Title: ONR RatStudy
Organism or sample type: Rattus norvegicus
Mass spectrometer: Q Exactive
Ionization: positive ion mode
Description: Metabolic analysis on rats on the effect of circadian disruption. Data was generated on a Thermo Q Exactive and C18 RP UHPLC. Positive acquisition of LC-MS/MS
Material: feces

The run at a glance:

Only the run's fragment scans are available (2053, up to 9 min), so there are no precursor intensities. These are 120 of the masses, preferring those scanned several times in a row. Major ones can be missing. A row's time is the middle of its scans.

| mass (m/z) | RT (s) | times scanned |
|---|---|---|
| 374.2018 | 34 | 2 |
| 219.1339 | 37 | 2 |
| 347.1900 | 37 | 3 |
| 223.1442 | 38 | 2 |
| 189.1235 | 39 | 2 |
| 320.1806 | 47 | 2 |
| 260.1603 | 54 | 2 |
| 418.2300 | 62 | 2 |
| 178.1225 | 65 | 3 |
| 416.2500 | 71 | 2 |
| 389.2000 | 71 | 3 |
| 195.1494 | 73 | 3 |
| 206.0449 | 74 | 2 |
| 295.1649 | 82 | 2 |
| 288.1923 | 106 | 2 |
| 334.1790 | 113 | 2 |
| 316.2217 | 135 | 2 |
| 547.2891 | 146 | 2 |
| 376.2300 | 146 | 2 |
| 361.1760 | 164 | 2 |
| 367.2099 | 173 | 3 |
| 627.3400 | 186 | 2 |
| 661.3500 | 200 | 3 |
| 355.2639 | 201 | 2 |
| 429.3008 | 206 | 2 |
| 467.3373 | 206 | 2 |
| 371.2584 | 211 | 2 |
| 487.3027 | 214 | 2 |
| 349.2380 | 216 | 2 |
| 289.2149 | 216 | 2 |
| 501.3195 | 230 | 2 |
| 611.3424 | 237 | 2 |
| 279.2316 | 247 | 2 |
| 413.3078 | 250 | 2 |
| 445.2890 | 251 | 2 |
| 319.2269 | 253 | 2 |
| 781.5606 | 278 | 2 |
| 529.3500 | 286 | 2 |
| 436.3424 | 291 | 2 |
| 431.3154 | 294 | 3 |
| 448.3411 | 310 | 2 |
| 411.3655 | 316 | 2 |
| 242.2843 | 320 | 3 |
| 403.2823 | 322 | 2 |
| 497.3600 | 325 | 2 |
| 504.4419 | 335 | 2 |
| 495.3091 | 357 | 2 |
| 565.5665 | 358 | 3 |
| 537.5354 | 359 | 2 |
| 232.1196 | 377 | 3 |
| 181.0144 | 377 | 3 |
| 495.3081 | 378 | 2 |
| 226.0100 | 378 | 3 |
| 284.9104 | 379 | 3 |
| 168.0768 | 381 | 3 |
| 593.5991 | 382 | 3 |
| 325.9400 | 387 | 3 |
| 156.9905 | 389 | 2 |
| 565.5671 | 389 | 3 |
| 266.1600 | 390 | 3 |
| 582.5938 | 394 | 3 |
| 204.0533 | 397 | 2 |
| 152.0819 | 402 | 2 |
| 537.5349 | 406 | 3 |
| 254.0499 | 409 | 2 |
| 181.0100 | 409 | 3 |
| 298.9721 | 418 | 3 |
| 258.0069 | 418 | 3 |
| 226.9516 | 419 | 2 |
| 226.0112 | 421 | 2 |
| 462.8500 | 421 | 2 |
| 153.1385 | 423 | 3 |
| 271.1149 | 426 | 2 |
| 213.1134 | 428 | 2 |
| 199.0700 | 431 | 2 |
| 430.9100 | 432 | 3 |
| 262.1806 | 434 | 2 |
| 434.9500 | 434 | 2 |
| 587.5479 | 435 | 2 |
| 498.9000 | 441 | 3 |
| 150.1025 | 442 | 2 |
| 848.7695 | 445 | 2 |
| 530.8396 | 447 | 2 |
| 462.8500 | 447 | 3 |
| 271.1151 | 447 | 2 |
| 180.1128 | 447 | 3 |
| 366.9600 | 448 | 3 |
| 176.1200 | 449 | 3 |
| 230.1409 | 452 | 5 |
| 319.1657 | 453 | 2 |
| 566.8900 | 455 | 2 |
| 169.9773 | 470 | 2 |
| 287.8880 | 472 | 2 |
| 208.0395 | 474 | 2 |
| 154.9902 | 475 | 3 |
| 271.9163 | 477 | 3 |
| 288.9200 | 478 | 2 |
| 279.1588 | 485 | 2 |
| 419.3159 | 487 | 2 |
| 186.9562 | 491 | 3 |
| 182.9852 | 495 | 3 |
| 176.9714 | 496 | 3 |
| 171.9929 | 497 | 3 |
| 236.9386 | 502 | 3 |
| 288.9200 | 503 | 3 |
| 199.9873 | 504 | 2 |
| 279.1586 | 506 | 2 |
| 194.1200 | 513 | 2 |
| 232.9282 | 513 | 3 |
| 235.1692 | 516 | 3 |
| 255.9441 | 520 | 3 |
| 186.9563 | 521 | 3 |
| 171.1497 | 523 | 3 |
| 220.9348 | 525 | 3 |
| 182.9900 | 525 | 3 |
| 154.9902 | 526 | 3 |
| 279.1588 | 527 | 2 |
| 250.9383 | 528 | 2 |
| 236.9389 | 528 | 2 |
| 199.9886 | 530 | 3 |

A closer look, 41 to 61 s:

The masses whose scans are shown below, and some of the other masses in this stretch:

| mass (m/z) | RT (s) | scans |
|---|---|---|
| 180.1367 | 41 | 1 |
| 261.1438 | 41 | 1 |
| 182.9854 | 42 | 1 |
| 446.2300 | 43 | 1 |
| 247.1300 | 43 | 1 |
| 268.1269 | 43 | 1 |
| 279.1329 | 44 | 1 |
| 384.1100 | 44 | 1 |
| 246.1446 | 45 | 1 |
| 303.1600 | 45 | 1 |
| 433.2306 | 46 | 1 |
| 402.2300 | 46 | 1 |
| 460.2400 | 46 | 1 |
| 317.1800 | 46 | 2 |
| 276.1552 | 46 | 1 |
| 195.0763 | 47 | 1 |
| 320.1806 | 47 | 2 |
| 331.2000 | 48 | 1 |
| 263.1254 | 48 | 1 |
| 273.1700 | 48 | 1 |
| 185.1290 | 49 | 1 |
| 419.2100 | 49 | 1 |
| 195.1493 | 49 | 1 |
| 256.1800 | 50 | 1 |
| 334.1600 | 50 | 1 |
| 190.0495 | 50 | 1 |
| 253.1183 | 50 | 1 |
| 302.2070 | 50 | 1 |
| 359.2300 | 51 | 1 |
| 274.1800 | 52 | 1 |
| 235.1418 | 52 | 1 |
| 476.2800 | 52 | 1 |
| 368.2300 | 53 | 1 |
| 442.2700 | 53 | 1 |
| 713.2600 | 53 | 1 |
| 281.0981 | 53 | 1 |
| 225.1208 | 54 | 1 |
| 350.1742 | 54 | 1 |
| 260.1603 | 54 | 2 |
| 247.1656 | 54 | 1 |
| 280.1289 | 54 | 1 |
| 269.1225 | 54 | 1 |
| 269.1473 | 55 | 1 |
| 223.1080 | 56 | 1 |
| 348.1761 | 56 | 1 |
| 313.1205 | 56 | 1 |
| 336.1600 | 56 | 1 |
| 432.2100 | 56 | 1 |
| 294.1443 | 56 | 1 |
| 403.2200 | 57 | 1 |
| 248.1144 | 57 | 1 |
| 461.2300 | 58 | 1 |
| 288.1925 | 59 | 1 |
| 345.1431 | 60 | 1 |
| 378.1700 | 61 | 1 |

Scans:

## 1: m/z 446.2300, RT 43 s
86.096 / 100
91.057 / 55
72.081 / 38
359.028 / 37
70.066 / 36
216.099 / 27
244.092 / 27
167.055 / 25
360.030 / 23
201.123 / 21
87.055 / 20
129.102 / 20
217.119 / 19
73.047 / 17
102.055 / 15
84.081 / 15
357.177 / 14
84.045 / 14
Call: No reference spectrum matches. No formula scored well. Small ions: 102.055 C4H8NO2+, 87.055 C3H7N2O+, 86.096 C5H12N+, 84.081 C5H10N+, 84.045 C4H6NO+, 72.081 C4H10N+, 70.066 C4H8N+. Often a marker: 86.096 (leucine or isoleucine immonium), 84.081 (lysine or pipecolate immonium), 70.066 (proline immonium); isomers are possible.

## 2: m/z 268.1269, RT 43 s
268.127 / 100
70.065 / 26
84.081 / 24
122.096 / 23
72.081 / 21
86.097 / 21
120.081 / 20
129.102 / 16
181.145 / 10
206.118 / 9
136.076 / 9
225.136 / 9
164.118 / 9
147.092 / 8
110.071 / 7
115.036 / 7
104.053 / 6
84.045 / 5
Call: Ion C10H19N3NaO4+, likely [M+Na]+ of C10H19N3O4; structure open. Confidence 0.92. Likely class: Carboxylic acids and derivatives. This ion alone may not settle the call.
Assigned peaks:
  m/z 268.127 C10H19N3NaO4+ precursor
  m/z 164.118 C9H14N3+
  m/z 147.092 C9H11N2+
  m/z 136.076 C8H10NO+
  m/z 129.102 C6H13N2O+ (loss of C4H6NNaO3)
  m/z 122.096 C8H12N+ (loss of C2H7N2NaO4)
  m/z 120.081 C8H10N+
  m/z 115.036 C3H8NaO3+ (loss of C7H11N3O)
  m/z 110.071 C5H8N3+ (loss of C5H11NaO4)
  m/z 86.097 C5H12N+ (loss of C5H7N2NaO4)
  m/z 84.081 C5H10N+ (loss of C5H9N2NaO4)
  m/z 84.045 C4H6NO+ (loss of C6H13N2NaO3)
  m/z 72.081 C4H10N+ (loss of C6H9N2NaO4)
  m/z 70.065 C4H8N+ (loss of C6H11N2NaO4)

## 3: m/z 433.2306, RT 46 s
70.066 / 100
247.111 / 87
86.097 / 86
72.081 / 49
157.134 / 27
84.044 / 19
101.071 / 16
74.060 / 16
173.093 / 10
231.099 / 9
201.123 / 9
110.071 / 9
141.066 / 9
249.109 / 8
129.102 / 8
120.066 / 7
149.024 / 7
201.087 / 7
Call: Ion C18H33N4O8+, likely [M+H]+ of C18H32N4O8; structure open. Confidence 0.92.
Assigned peaks:
  m/z 249.109 C9H17N2O6+ (loss of C9H16N2O2)
  m/z 231.099 C9H15N2O5+
  m/z 201.123 C9H17N2O3+
  m/z 201.087 C8H13N2O4+
  m/z 173.093 C7H13N2O3+
  m/z 157.134 C8H17N2O+
  m/z 149.024 C8H5O3+
  m/z 141.066 C6H9N2O2+
  m/z 129.102 C6H13N2O+
  m/z 120.066 C4H10NO3+
  m/z 110.071 C5H8N3+
  m/z 101.071 C4H9N2O+
  m/z 86.097 C5H12N+
  m/z 84.044 C4H6NO+
  m/z 74.060 C3H8NO+
  m/z 72.081 C4H10N+
  m/z 70.066 C4H8N+

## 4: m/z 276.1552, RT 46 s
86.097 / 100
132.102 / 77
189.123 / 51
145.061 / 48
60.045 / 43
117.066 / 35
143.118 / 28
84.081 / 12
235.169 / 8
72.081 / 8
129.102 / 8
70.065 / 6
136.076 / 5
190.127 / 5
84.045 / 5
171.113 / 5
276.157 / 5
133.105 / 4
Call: Ion C11H22N3O5+, likely [M+H]+ of C11H21N3O5; structure open. Confidence 1.00. Likely class: Carboxylic acids and derivatives.
Structure candidates for C11H21N3O5 [M+H]+, most likely first:
  45% Ser-Gly-Leu, CC(C)CC(NC(=O)CNC(=O)C(N)CO)C(=O)O
  5% Ser-Gly-Ile, CCC(C)C(NC(=O)CNC(=O)C(N)CO)C(=O)O
  50% other
Assigned peaks:
  m/z 276.157 C11H22N3O5+ precursor
  m/z 189.123 C8H17N2O3+ (loss of C3H5NO2)
  m/z 171.113 C8H15N2O2+ (loss of C3H7NO3)
  m/z 145.061 C5H9N2O3+ (loss of C6H13NO2)
  m/z 143.118 C7H15N2O+ (loss of C4H7NO4)
  m/z 136.076 C8H10NO+
  m/z 132.102 C6H14NO2+ (loss of C5H8N2O3)
  m/z 129.102 C6H13N2O+ (loss of C5H9NO4)
  m/z 117.066 C4H9N2O2+ (loss of C7H13NO3)
  m/z 86.097 C5H12N+ (loss of C6H10N2O5)
  m/z 84.081 C5H10N+ (loss of C6H12N2O5)
  m/z 84.045 C4H6NO+ (loss of C7H16N2O4)
  m/z 72.081 C4H10N+
  m/z 70.065 C4H8N+
  m/z 60.045 C2H6NO+

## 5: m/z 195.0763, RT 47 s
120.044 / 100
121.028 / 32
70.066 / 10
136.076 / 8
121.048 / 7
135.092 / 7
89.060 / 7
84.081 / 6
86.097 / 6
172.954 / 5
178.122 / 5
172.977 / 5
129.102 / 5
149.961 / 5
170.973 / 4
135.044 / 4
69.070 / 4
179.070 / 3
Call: [M+H]+ of C9H10N2O3, probably 4-Aminohippuric acid, Nc1ccc(C(=O)NCC(=O)O)cc1. Confidence 0.80. Likely class: Benzene and substituted derivatives.
Structure candidates for C9H10N2O3 [M+H]+, most likely first:
  80% 4-Aminohippuric acid, Nc1ccc(C(=O)NCC(=O)O)cc1
  20% other
Assigned peaks:
  m/z 136.076 C8H10NO+ (loss of CHNO2)
  m/z 135.044 C8H7O2+ (loss of CH4N2O)
  m/z 121.028 C7H5O2+ (loss of C2H6N2O)
  m/z 120.044 C7H6NO+ (loss of C2H5NO2)
  m/z 70.066 C4H8N+ (loss of C5H3NO3)

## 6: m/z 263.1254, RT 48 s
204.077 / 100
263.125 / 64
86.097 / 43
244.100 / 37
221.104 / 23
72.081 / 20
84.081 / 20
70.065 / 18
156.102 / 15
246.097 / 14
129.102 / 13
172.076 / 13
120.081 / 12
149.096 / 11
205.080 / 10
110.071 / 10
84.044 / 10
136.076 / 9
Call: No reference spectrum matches. No formula scored well. Small ions: 120.081 C8H10N+, 86.097 C5H12N+, 84.081 C5H10N+, 84.044 C4H6NO+, 72.081 C4H10N+, 70.065 C4H8N+. Often a marker: 86.097 (leucine or isoleucine immonium), 84.081 (lysine or pipecolate immonium), 70.065 (proline immonium); isomers are possible.

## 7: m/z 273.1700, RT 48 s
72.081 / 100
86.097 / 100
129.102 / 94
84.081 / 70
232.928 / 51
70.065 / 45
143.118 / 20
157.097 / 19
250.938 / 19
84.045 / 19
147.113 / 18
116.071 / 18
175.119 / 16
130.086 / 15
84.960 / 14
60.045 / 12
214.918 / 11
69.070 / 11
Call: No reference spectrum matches. No formula scored well. Small ions: 86.097 C5H12N+, 84.081 C5H10N+, 84.045 C4H6NO+, 72.081 C4H10N+, 70.065 C4H8N+, 69.070 C5H9+, 60.045 C2H6NO+. Often a marker: 86.097 (leucine or isoleucine immonium), 84.081 (lysine or pipecolate immonium), 84.045 (glutamate or glutamine fragment); isomers are possible.

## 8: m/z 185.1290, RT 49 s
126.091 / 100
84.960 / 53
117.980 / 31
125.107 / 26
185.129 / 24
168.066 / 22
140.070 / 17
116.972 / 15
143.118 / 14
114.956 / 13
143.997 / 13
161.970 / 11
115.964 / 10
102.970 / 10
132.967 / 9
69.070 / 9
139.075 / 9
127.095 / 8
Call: Tentative composition C9H17N2O2+.

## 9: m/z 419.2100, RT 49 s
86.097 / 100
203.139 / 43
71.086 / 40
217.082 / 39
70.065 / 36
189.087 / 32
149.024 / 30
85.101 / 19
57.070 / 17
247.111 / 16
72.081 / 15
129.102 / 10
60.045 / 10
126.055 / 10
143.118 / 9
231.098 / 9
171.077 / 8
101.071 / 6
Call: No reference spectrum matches. No formula scored well. Small ions: 101.071 C4H9N2O+, 86.097 C5H12N+, 85.101 C6H13+, 72.081 C4H10N+, 71.086 C5H11+, 70.065 C4H8N+, 60.045 C2H6NO+, 57.070 C4H9+. Often a marker: 86.097 (leucine or isoleucine immonium), 70.065 (proline immonium); isomers are possible.

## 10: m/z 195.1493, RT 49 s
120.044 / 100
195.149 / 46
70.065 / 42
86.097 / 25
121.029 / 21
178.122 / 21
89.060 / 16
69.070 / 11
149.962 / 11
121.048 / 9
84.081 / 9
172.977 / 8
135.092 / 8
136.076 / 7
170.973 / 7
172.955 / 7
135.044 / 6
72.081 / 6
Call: Ion C11H19N2O+, likely [M+NH4]+ of C11H15NO; structure open.

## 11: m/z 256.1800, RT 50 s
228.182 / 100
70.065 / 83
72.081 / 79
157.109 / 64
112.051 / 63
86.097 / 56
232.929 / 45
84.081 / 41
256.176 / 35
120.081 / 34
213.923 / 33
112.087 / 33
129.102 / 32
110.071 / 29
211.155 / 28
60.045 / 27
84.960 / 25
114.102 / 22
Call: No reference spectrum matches. No formula scored well. Small ions: 120.081 C8H10N+, 114.102 C5H12N3+, 86.097 C5H12N+, 84.081 C5H10N+, 72.081 C4H10N+, 70.065 C4H8N+. Often a marker: 120.081 (phenylalanine immonium), 86.097 (leucine or isoleucine immonium), 84.081 (lysine or pipecolate immonium); isomers are possible.

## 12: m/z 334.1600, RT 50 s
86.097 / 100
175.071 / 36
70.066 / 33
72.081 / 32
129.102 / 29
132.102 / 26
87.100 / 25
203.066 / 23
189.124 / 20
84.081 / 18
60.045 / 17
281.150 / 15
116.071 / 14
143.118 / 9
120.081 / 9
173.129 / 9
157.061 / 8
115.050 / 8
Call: Ion C13H24N3O7+, likely [M+H]+ of C13H23N3O7; structure open. Confidence 0.95.
Assigned peaks:
  m/z 203.066 C7H11N2O5+ (loss of C6H13NO2)
  m/z 189.124 C8H17N2O3+ (loss of C5H7NO4)
  m/z 175.071 C6H11N2O4+ (loss of C7H13NO3)
  m/z 173.129 C8H17N2O2+ (loss of C5H7NO5)
  m/z 157.061 C6H9N2O3+ (loss of C7H15NO4)
  m/z 143.118 C7H15N2O+ (loss of C6H9NO6)
  m/z 132.102 C6H14NO2+
  m/z 129.102 C6H13N2O+
  m/z 120.081 C8H10N+
  m/z 116.071 C5H10NO2+
  m/z 115.050 C4H7N2O2+
  m/z 86.097 C5H12N+
  m/z 84.081 C5H10N+
  m/z 72.081 C4H10N+
  m/z 70.066 C4H8N+
  m/z 60.045 C2H6NO+

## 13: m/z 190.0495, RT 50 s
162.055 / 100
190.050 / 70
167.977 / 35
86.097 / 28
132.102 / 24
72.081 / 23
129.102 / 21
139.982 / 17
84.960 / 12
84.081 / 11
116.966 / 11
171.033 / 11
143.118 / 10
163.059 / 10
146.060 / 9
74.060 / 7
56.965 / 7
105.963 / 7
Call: Tentative composition C10H8NO3+.

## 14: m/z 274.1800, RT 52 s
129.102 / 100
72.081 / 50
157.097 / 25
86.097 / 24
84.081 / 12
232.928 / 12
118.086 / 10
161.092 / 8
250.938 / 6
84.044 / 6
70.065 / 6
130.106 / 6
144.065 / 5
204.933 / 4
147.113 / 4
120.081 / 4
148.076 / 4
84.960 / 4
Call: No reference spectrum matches. No formula scored well. Small ions: 118.086 C5H12NO2+, 86.097 C5H12N+, 84.081 C5H10N+, 84.044 C4H6NO+, 72.081 C4H10N+, 70.065 C4H8N+. Often a marker: 86.097 (leucine or isoleucine immonium); isomers are possible.

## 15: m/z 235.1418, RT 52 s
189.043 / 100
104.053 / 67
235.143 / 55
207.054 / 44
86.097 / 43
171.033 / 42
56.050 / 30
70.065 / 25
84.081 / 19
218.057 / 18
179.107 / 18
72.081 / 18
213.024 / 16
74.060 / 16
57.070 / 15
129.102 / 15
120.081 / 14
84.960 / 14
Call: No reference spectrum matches. No formula scored well. Small ions: 86.097 C5H12N+, 84.081 C5H10N+, 74.060 C3H8NO+, 72.081 C4H10N+, 70.065 C4H8N+, 57.070 C4H9+, 56.050 C3H6N+. Often a marker: 86.097 (leucine or isoleucine immonium), 84.081 (lysine or pipecolate immonium), 70.065 (proline immonium); isomers are possible.

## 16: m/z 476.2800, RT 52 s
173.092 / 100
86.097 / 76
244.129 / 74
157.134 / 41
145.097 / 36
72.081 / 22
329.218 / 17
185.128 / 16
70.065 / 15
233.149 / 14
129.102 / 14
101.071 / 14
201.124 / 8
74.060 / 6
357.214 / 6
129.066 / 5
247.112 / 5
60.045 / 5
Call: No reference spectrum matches. No formula scored well. Small ions: 157.134 C8H17N2O+, 145.097 C6H13N2O2+, 129.066 C5H9N2O2+, 101.071 C4H9N2O+, 86.097 C5H12N+, 74.060 C3H8NO+, 72.081 C4H10N+, 70.065 C4H8N+. Often a marker: 86.097 (leucine or isoleucine immonium), 70.065 (proline immonium); isomers are possible.

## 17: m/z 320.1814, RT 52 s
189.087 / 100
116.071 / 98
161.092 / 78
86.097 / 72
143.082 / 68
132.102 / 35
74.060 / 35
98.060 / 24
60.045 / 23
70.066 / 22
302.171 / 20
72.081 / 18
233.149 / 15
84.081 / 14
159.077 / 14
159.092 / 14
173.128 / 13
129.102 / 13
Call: Ion C13H26N3O6+, likely [M+H]+ of C13H25N3O6; structure open. Confidence 0.99. Likely class: Carboxylic acids and derivatives.
Structure candidates for C13H25N3O6 [M+H]+, most likely first:
  11% Ser-Thr-Ile, CCC(C)C(NC(=O)C(NC(=O)C(N)CO)C(C)O)C(=O)O
  9% Ser-Thr-Leu, CC(C)CC(NC(=O)C(NC(=O)C(N)CO)C(C)O)C(=O)O
  80% other
Assigned peaks:
  m/z 302.171 C13H24N3O5+ (loss of H2O)
  m/z 233.149 C10H21N2O4+ (loss of C3H5NO2)
  m/z 189.087 C7H13N2O4+ (loss of C6H13NO2)
  m/z 173.128 C8H17N2O2+ (loss of C5H9NO4)
  m/z 161.092 C6H13N2O3+ (loss of C7H13NO3)
  m/z 159.092 C10H11N2+
  m/z 159.077 C6H11N2O3+ (loss of C7H15NO3)
  m/z 143.082 C6H11N2O2+ (loss of C7H15NO4)
  m/z 132.102 C6H14NO2+ (loss of C7H12N2O4)
  m/z 129.102 C6H13N2O+ (loss of C7H13NO5)
  m/z 116.071 C5H10NO2+
  m/z 98.060 C5H8NO+
  m/z 86.097 C5H12N+
  m/z 84.081 C5H10N+
  m/z 74.060 C3H8NO+
  m/z 72.081 C4H10N+
  m/z 70.066 C4H8N+
  m/z 60.045 C2H6NO+

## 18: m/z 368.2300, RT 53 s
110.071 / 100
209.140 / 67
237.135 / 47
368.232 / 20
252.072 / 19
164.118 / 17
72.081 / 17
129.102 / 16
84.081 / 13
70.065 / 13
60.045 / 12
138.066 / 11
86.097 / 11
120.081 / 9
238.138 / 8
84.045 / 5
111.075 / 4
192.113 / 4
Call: Ion C17H30N5O4+, likely [M+H]+ of C17H29N5O4; structure open. Confidence 0.97.
Structure candidates for C17H29N5O4 [M+H]+, most likely first:
  17% CCC(C)C(NC(=O)C(NC(=O)C(N)Cc1cnc[nH]1)C(C)C)C(=O)O
  6% CC(C)CC(NC(=O)C(NC(=O)C(N)Cc1cnc[nH]1)C(C)C)C(=O)O
  77% other
Assigned peaks:
  m/z 368.232 C17H30N5O4+ precursor
  m/z 237.135 C11H17N4O2+ (loss of C6H13NO2)
  m/z 209.140 C10H17N4O+ (loss of C7H13NO3)
  m/z 164.118 C9H14N3+
  m/z 138.066 C6H8N3O+
  m/z 129.102 C6H13N2O+
  m/z 120.081 C8H10N+
  m/z 110.071 C5H8N3+
  m/z 86.097 C5H12N+
  m/z 84.081 C5H10N+
  m/z 84.045 C4H6NO+
  m/z 72.081 C4H10N+
  m/z 70.065 C4H8N+
  m/z 60.045 C2H6NO+

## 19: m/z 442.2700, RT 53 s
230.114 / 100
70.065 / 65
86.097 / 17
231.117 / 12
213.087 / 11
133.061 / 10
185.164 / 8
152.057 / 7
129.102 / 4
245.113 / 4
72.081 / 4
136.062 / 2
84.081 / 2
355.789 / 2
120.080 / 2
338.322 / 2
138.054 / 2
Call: Tentative composition C25H36N3O4+. The call may need more than this one scan. Confidence 0.72.
Assigned peaks:
  m/z 230.114 C9H16N3O4+
  m/z 213.087 C9H13N2O4+
  m/z 185.164 C10H21N2O+
  m/z 133.061 C4H9N2O3+
  m/z 86.097 C5H12N+
  m/z 70.065 C4H8N+

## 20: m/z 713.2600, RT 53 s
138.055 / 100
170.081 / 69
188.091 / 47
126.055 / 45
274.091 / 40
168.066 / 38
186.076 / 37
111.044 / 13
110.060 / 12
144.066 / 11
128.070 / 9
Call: Tentative composition C28H45N2O19+. Confidence 0.77. Likely class: Organooxygen compounds.
Assigned peaks:
  m/z 274.091 C11H16NO7+
  m/z 188.091 C8H14NO4+
  m/z 186.076 C8H12NO4+
  m/z 170.081 C8H12NO3+
  m/z 168.066 C8H10NO3+
  m/z 144.066 C6H10NO3+
  m/z 138.055 C7H8NO2+
  m/z 128.070 C6H10NO2+
  m/z 126.055 C6H8NO2+
  m/z 111.044 C6H7O2+
  m/z 110.060 C6H8NO+

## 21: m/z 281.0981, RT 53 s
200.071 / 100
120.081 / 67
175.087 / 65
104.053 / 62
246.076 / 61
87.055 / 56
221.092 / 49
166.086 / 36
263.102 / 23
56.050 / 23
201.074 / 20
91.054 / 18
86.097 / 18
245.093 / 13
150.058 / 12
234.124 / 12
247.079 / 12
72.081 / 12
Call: Tentative composition C10H21N2O3S2+.

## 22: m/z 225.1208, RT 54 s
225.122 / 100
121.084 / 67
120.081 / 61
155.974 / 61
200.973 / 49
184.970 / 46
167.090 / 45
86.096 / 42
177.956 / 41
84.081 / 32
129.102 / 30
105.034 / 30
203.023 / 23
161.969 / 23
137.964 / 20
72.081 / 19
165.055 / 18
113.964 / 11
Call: Composition C9H18N2NaO3+; not identified further. This ion alone may not settle the call.

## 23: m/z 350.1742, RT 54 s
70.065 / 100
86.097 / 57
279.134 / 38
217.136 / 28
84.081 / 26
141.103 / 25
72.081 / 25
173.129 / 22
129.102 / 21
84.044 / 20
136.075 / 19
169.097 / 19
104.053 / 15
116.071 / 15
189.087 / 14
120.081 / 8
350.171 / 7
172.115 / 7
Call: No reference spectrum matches. Formula candidates: C14H28N3O5S+ 0.15. Small ions: 141.103 C7H13N2O+, 120.081 C8H10N+, 116.071 C5H10NO2+, 86.097 C5H12N+, 84.081 C5H10N+, 84.044 C4H6NO+, 72.081 C4H10N+, 70.065 C4H8N+. Often a marker: 86.097 (leucine or isoleucine immonium), 84.081 (lysine or pipecolate immonium), 84.044 (glutamate or glutamine fragment); isomers are possible.

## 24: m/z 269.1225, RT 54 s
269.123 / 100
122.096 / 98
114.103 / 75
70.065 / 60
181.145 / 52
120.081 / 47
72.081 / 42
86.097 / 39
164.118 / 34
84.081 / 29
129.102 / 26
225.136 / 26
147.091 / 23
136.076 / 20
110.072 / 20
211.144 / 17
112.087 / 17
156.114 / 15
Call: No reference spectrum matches. No formula scored well. Small ions: 164.118 C9H14N3+, 86.097 C5H12N+, 84.081 C5H10N+, 72.081 C4H10N+, 70.065 C4H8N+. Often a marker: 86.097 (leucine or isoleucine immonium), 84.081 (lysine or pipecolate immonium), 70.065 (proline immonium); isomers are possible.

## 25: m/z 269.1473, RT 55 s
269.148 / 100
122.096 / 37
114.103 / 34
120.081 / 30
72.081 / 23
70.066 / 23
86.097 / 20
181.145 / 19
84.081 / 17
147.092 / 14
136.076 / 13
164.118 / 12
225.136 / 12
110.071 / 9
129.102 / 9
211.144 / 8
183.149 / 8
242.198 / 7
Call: Ion C11H22N2NaO4+, likely [M+Na]+ of C11H22N2O4; structure open. Confidence 0.93. Likely class: Carboxylic acids and derivatives. This ion alone may not settle the call.
Assigned peaks:
  m/z 269.148 C11H22N2NaO4+ precursor
  m/z 211.144 C11H19N2O2+
  m/z 183.149 C10H19N2O+ (loss of CH3NaO3)
  m/z 147.092 C9H11N2+
  m/z 136.076 C8H10NO+
  m/z 129.102 C6H13N2O+ (loss of C5H9NaO3)
  m/z 122.096 C8H12N+
  m/z 120.081 C8H10N+
  m/z 86.097 C5H12N+ (loss of C6H10NNaO4)
  m/z 84.081 C5H10N+ (loss of C6H12NNaO4)
  m/z 72.081 C4H10N+ (loss of C7H12NNaO4)
  m/z 70.066 C4H8N+ (loss of C7H14NNaO4)

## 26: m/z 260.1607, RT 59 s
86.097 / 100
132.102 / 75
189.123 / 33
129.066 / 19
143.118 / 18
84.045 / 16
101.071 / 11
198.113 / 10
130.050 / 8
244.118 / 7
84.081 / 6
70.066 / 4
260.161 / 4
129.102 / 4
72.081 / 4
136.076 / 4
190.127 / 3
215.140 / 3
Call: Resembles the [M+H]+ spectrum of Gly-Ile (CCC(C)C(NC(=O)CN)C(=O)O, m/z 189.1234); the precursor differs by +C3H5NO. So [M+H]+ of C11H21N3O4. Likely change: an alanine-size residue added. The link is tentative.
Assigned peaks:
  m/z 260.161 C11H22N3O4+ precursor
  m/z 215.140 C10H19N2O3+ (loss of CH3NO)
  m/z 189.123 C8H17N2O3+ (loss of C3H5NO)
  m/z 143.118 C7H15N2O+ (loss of C4H7NO3)
  m/z 132.102 C6H14NO2+ (loss of C5H8N2O2)
  m/z 130.050 C5H8NO3+ (loss of C6H14N2O)
  m/z 129.102 C6H13N2O+ (loss of C5H9NO3)
  m/z 86.097 C5H12N+ (loss of C6H10N2O4)
  m/z 84.081 C5H10N+ (loss of C6H12N2O4)
  m/z 84.045 C4H6NO+ (loss of C7H16N2O3)
  m/z 72.081 C4H10N+ (loss of C7H12N2O4)
  m/z 70.066 C4H8N+ (loss of C7H14N2O4)

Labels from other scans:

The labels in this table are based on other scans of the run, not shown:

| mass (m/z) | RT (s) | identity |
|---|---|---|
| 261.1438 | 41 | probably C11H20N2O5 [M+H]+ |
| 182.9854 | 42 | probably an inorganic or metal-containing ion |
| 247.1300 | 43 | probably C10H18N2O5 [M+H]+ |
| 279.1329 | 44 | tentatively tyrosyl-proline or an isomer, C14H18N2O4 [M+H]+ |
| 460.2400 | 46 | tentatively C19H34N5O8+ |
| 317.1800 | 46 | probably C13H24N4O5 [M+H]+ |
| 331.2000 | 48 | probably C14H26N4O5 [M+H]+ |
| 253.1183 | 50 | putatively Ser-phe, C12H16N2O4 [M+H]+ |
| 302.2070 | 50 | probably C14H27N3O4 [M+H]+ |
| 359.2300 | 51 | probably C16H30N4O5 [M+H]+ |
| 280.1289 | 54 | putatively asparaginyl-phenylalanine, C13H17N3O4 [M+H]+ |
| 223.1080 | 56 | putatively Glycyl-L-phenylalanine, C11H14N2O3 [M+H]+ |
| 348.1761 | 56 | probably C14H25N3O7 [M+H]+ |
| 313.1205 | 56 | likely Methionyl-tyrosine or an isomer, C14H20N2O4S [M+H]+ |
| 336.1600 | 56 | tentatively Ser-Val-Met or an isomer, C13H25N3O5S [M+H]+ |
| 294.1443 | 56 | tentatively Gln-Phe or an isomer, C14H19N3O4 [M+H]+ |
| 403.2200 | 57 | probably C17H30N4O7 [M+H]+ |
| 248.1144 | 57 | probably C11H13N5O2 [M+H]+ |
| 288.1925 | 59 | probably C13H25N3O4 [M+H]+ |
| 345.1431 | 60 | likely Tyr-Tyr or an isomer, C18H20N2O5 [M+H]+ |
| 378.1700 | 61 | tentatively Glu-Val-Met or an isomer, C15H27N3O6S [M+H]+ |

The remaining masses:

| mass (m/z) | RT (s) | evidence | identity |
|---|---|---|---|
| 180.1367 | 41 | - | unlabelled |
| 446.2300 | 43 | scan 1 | unlabelled |
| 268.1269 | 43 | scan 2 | probably C10H19N3O4 [M+Na]+ |
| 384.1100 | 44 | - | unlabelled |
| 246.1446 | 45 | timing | probably [M+H]+ of the molecule that gives 268.1269 (C10H19N3O4) |
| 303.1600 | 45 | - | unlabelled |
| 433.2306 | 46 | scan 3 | probably C18H32N4O8 [M+H]+ |
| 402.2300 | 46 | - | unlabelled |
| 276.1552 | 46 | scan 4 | probably C11H21N3O5 [M+H]+ |
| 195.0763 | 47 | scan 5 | likely 4-Aminohippuric acid, C9H10N2O3 [M+H]+ |
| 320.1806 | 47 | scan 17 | probably C13H25N3O6 [M+H]+ |
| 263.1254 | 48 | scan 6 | unlabelled |
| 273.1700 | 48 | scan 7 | unlabelled |
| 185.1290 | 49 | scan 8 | tentatively C9H17N2O2+ |
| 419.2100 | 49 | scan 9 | unlabelled |
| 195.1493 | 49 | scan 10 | probably C11H15NO [M+NH4]+ |
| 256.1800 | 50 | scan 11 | unlabelled |
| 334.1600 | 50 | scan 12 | probably C13H23N3O7 [M+H]+ |
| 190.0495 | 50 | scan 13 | tentatively C10H8NO3+ |
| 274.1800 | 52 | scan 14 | unlabelled |
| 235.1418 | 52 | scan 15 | unlabelled |
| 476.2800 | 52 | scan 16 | unlabelled |
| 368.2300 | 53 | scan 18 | probably C17H29N5O4 [M+H]+ |
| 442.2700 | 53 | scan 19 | tentatively C25H36N3O4+ |
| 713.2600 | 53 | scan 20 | tentatively C28H45N2O19+ |
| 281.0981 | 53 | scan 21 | tentatively C10H21N2O3S2+ |
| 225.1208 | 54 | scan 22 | probably C9H18N2NaO3+ |
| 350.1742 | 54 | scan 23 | unlabelled |
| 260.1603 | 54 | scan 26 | probably C11H21N3O4 [M+H]+ |
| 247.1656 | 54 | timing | probably [M+H]+ of the molecule that gives 269.1473 (C11H22N2O4) |
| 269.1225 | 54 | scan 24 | unlabelled |
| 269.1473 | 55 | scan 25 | probably C11H22N2O4 [M+Na]+ |
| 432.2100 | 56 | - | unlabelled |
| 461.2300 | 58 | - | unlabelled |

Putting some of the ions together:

- At 43 s, 2 masses probably come from one molecule, C10H19N3O4: 268.1269 [M+Na]+ and 246.1446 [M+H]+.
- At 55 s, 2 masses probably come from one molecule, C11H22N2O4: 269.1473 [M+Na]+ and 247.1656 [M+H]+.